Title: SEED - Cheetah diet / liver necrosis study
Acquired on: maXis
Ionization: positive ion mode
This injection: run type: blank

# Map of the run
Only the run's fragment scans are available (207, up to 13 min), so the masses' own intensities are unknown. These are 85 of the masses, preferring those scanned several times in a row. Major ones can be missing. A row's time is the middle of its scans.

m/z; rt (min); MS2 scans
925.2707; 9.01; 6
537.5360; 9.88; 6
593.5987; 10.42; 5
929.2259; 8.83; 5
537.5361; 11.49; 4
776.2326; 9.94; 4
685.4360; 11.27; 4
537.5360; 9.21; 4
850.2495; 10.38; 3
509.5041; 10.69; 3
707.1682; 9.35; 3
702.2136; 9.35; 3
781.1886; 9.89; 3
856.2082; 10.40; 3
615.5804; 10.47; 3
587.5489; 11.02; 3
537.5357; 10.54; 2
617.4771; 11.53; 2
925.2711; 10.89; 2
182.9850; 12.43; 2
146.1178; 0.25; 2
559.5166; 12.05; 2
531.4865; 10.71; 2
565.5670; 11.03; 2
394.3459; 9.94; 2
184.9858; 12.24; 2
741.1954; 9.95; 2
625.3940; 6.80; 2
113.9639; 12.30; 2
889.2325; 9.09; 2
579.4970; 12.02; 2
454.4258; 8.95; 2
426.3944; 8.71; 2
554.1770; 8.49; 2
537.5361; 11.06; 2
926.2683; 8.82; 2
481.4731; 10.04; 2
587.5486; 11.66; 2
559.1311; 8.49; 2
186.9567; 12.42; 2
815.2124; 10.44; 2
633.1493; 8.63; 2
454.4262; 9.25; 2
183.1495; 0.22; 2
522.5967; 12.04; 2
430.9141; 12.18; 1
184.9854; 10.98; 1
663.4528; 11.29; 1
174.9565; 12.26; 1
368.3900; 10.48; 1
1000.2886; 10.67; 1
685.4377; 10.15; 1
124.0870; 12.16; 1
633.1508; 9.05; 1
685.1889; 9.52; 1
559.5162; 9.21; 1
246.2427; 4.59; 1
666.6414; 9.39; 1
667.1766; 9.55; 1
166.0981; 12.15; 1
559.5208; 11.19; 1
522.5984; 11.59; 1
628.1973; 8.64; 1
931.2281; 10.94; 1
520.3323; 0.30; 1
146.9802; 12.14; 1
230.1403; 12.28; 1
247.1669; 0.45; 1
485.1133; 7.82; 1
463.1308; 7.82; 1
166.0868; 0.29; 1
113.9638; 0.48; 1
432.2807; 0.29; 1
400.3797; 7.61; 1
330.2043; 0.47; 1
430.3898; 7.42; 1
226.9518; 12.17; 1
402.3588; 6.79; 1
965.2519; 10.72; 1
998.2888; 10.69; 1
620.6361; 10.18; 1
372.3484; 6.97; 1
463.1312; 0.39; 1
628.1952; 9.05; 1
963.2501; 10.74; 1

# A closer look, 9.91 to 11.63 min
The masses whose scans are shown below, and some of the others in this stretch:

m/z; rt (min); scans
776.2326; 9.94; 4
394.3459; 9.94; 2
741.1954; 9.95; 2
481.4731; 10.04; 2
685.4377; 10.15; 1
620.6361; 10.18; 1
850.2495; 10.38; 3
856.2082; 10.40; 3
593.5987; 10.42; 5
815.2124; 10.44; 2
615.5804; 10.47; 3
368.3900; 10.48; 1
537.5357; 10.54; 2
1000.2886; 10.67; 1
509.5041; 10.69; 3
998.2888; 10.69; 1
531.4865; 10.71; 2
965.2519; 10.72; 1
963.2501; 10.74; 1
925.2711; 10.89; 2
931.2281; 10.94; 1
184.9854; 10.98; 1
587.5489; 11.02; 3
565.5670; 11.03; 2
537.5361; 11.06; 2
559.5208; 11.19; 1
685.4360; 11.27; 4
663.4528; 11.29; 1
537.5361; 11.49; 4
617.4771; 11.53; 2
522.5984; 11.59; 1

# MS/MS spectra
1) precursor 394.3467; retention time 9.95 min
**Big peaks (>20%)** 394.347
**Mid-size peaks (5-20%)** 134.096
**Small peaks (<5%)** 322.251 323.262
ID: [M+H]+ of C28H43N, probably DODPA, CC(C)(C)CC(C)(C)c1ccc(Nc2ccc(C(C)(C)CC(C)(C)C)cc2)cc1. (p = 0.70). Class: Benzene and substituted derivatives.
Ranked candidates for C28H43N [M+H]+: DODPA, CC(C)(C)CC(C)(C)c1ccc(Nc2ccc(C(C)(C)CC(C)(C)C)cc2)cc1: 0.70; CCCCCC(C)(C)c1ccc(Nc2ccc(C(C)(C)CCCCC)cc2)cc1: 0.12; CCC(C)(C)C(C)(C)c1ccc(Nc2ccc(C(C)(C)C(C)(C)CC)cc2)cc1: 0.04; something else: 0.14

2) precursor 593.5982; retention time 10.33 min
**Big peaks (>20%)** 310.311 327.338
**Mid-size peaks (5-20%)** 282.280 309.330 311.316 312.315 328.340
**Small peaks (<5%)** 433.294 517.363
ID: Peaks explained: 327.338 C20H43N2O+, 310.311 C20H40NO+, 282.280 C18H36NO+. [M+H]+ of C38H76N2O2; probably CCCCCCCCCCCCCCCCCC(=O)NCCNC(=O)CCCCCCCCCCCCCCCCC or a near isomer. (p = 0.75) Class: Fatty Acyls.

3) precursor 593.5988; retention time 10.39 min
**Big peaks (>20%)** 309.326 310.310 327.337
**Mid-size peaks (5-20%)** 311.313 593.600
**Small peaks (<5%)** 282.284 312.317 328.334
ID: Fragment formulas: 327.337 C20H43N2O+, 310.310 C20H40NO+, 309.326 C20H41N2+. [M+H]+ of C38H76N2O2; probably CCCCCCCCCCCCCCCCCC(=O)NCCNC(=O)CCCCCCCCCCCCCCCCC or a near isomer. (p = 0.75) Class: Fatty Acyls.

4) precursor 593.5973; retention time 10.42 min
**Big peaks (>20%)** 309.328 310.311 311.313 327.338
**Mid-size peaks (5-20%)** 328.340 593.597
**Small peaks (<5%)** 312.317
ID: Peaks explained: 327.338 C20H43N2O+, 310.311 C20H40NO+, 309.328 C20H41N2+. [M+H]+ of C38H76N2O2; probably CCCCCCCCCCCCCCCCCC(=O)NCCNC(=O)CCCCCCCCCCCCCCCCC or a near isomer. (p = 0.75) Class: Fatty Acyls.

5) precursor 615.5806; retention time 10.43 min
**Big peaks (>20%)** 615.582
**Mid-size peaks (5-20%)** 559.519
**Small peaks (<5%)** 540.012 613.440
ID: Comes out with scan 2, and together they fit one molecule, C38H76N2O2, as [M+H]+ there and [M+Na]+ here. That would make the ion C38H76N2NaO2+.

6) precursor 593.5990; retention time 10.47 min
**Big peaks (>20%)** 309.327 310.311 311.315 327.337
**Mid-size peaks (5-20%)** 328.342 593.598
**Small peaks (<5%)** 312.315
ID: Assigned ions: 327.337 C20H43N2O+, 310.311 C20H40NO+, 309.327 C20H41N2+. [M+H]+ of C38H76N2O2; probably CCCCCCCCCCCCCCCCCC(=O)NCCNC(=O)CCCCCCCCCCCCCCCCC or a near isomer. (p = 0.75) Class: Fatty Acyls.

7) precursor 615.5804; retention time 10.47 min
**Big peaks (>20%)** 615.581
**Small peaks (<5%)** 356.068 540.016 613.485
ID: Comes out with scan 2, and together they fit one molecule, C38H76N2O2, as [M+H]+ there and [M+Na]+ here. That would make the ion C38H76N2NaO2+.

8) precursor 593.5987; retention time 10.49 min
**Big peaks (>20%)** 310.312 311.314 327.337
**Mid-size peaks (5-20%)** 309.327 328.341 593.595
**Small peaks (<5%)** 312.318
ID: Assigned product ions: 327.337 C20H43N2O+, 310.312 C20H40NO+, 309.327 C20H41N2+. [M+H]+ of C38H76N2O2; probably CCCCCCCCCCCCCCCCCC(=O)NCCNC(=O)CCCCCCCCCCCCCCCCC or a near isomer. (p = 0.75) Class: Fatty Acyls.

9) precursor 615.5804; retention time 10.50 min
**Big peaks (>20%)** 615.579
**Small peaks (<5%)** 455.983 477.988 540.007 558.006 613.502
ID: Appears at about the same time as scan 2, and the two masses fit one molecule, C38H76N2O2, as [M+H]+ there and [M+Na]+ here. That would make the ion C38H76N2NaO2+.

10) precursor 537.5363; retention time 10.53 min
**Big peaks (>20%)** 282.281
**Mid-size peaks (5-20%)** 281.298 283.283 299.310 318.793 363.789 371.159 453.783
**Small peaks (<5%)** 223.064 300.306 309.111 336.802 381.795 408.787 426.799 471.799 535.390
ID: Tentatively N-[2-(hexadecanoylamino)ethyl]hexadecanamide, CCCCCCCCCCCCCCCC(=O)NCCNC(=O)CCCCCCCCCCCCCCC or a related isomer (C34H68N2O2, [M+H]+). (p = 0.68) Class: Fatty Acyls. A better scan would help confirm this.

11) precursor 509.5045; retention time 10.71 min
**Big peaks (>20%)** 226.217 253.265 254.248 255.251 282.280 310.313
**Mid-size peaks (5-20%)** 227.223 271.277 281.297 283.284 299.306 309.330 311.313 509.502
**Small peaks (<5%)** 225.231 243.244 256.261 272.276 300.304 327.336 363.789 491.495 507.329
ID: Fragments: 299.306 C18H39N2O+, 282.280 C18H36NO+, 281.297 C18H37N2+, 254.248 C16H32NO+, 253.265 C16H33N2+, 226.217 C14H28NO+. Tentatively N-[2-(tetradecanoylamino)ethyl]hexadecanamide, CCCCCCCCCCCCCCCC(=O)NCCNC(=O)CCCCCCCCCCCCC or a related isomer (C32H64N2O2, [M+H]+). (p = 0.50) Class: Fatty Acyls.

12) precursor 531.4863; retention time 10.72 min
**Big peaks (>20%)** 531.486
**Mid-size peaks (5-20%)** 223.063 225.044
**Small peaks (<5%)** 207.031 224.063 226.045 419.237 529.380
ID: Elutes with scan 11, and the two masses fit one molecule, C32H64N2O2, as [M+H]+ there and [M+Na]+ here. That would make the ion C32H64N2NaO2+.

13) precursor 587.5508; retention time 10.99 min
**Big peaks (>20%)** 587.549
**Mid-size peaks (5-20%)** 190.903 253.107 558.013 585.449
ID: The ion is C36H72N2NaO2+. This ion alone may not settle the call.

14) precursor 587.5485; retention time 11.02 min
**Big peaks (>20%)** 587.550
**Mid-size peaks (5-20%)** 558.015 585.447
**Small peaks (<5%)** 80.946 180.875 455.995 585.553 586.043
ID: The ion is C36H72N2NaO2+. This ion alone may not settle the call.

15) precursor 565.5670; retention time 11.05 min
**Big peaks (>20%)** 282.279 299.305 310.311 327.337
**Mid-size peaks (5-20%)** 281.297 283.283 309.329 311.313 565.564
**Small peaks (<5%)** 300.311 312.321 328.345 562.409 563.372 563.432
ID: Assigned ions: 310.311 C20H40NO+, 299.305 C18H39N2O+, 282.279 C18H36NO+. [M+H]+ of C36H72N2O2; probably N-[2-(hexadecanoylamino)ethyl]octadecanamide, CCCCCCCCCCCCCCCCCC(=O)NCCNC(=O)CCCCCCCCCCCCCCC or a near isomer. (p = 0.73) Class: Fatty Acyls.

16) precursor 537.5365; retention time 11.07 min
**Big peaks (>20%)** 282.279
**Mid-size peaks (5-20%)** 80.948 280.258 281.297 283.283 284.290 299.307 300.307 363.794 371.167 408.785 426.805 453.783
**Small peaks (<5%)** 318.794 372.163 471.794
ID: Tentatively N-[2-(hexadecanoylamino)ethyl]hexadecanamide, CCCCCCCCCCCCCCCC(=O)NCCNC(=O)CCCCCCCCCCCCCCC or a related isomer (C34H68N2O2, [M+H]+). (p = 0.68) Class: Fatty Acyls. A better scan would help confirm this.

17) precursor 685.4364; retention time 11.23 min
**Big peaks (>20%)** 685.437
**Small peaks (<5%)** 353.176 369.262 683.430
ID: The ion is C42H63NaO4P+. This ion alone may not settle the call.

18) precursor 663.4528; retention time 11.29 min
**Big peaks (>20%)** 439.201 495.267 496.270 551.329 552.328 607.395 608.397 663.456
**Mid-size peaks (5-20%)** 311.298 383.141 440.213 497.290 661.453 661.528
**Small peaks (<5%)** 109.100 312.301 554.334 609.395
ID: Assigned ions: 551.329 C34H48O4P+, 495.267 C30H40O4P+, 383.141 C22H24O4P+. [M+H]+ of Tris(2,4-di-tert-butylphenyl)phosphate (C42H63O4P); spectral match. CC(C)(C)c1ccc(OP(=O)(Oc2ccc(C(C)(C)C)cc2C(C)(C)C)Oc2ccc(C(C)(C)C)cc2C(C)(C)C)c(C(C)(C)C)c1. Compound class: Organic acids and derivatives / Organic phosphoric acids and derivatives.

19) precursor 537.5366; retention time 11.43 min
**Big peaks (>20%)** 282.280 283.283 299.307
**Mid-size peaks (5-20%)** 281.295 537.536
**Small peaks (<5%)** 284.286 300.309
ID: Peaks explained: 299.307 C18H39N2O+, 282.280 C18H36NO+, 281.295 C18H37N2+. Tentatively N-[2-(hexadecanoylamino)ethyl]hexadecanamide, CCCCCCCCCCCCCCCC(=O)NCCNC(=O)CCCCCCCCCCCCCCC or a related isomer (C34H68N2O2, [M+H]+). (p = 0.68) Class: Fatty Acyls.

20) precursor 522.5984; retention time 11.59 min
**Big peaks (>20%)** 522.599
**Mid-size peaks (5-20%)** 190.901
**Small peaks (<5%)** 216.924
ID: Tentative composition C36H76N+. A better scan would help confirm this.

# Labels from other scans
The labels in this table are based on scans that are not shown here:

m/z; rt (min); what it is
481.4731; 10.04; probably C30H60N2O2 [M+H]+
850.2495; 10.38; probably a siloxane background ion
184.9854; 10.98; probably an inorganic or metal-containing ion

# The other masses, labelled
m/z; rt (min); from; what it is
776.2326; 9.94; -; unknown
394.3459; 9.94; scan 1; likely DODPA, C28H43N [M+H]+, usually a lab contaminant
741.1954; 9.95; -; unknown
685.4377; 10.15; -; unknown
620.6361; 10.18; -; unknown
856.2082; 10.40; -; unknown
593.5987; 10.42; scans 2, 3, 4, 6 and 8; likely CCCCCCCCCCCCCCCCCC(=O)NCCNC(=O)CCCCCCCCCCCCCCCCC or an isomer, C38H76N2O2 [M+H]+, usually a lab contaminant
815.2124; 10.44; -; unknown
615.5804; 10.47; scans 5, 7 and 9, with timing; probably [M+Na]+ of the molecule that gives 593.5987 (C38H76N2O2), usually a lab contaminant
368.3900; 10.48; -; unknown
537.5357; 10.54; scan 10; tentatively N-[2-(hexadecanoylamino)ethyl]hexadecanamide or an isomer, C34H68N2O2 [M+H]+, usually a lab contaminant
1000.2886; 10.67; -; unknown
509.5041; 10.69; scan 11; tentatively N-[2-(tetradecanoylamino)ethyl]hexadecanamide or an isomer, C32H64N2O2 [M+H]+, usually a lab contaminant
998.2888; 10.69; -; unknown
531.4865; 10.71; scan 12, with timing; probably [M+Na]+ of the molecule that gives 509.5041 (C32H64N2O2), usually a lab contaminant
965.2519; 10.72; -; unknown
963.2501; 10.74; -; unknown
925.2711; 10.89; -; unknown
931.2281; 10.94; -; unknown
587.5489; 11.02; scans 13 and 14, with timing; probably [M+Na]+ of the molecule that gives 565.5670 (likely N-[2-(hexadecanoylamino)ethyl]octadecanamide or an isomer), usually a lab contaminant
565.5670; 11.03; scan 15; likely N-[2-(hexadecanoylamino)ethyl]octadecanamide or an isomer, C36H72N2O2 [M+H]+, usually a lab contaminant
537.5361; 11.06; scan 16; tentatively N-[2-(hexadecanoylamino)ethyl]hexadecanamide or an isomer, C34H68N2O2 [M+H]+, usually a lab contaminant
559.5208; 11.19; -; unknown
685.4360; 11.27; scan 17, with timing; probably [M+Na]+ of the molecule that gives 663.4528 (putatively Tris(2,4-di-tert-butylphenyl)phosphate), usually a lab contaminant
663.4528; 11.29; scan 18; putatively Tris(2,4-di-tert-butylphenyl)phosphate, C42H63O4P [M+H]+, usually a lab contaminant
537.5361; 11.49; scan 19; tentatively N-[2-(hexadecanoylamino)ethyl]hexadecanamide or an isomer, C34H68N2O2 [M+H]+, usually a lab contaminant
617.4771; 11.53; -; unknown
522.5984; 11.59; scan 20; tentatively C36H76N+

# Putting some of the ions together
- At 10.42 min, 2 masses probably come from one molecule, likely CCCCCCCCCCCCCCCCCC(=O)NCCNC(=O)CCCCCCCCCCCCCCCCC or an isomer (C38H76N2O2), usually a lab contaminant: 593.5987 [M+H]+ and 615.5804 [M+Na]+.
- At 10.69 min, 2 masses probably come from one molecule, tentatively N-[2-(tetradecanoylamino)ethyl]hexadecanamide or an isomer (C32H64N2O2), usually a lab contaminant: 509.5041 [M+H]+ and 531.4865 [M+Na]+.
- At 11.03 min, 2 masses probably come from one molecule, likely N-[2-(hexadecanoylamino)ethyl]octadecanamide or an isomer (C36H72N2O2), usually a lab contaminant: 565.5670 [M+H]+ and 587.5489 [M+Na]+.
- At 11.29 min, 2 masses probably come from one molecule, putatively Tris(2,4-di-tert-butylphenyl)phosphate (C42H63O4P), usually a lab contaminant: 663.4528 [M+H]+ and 685.4360 [M+Na]+.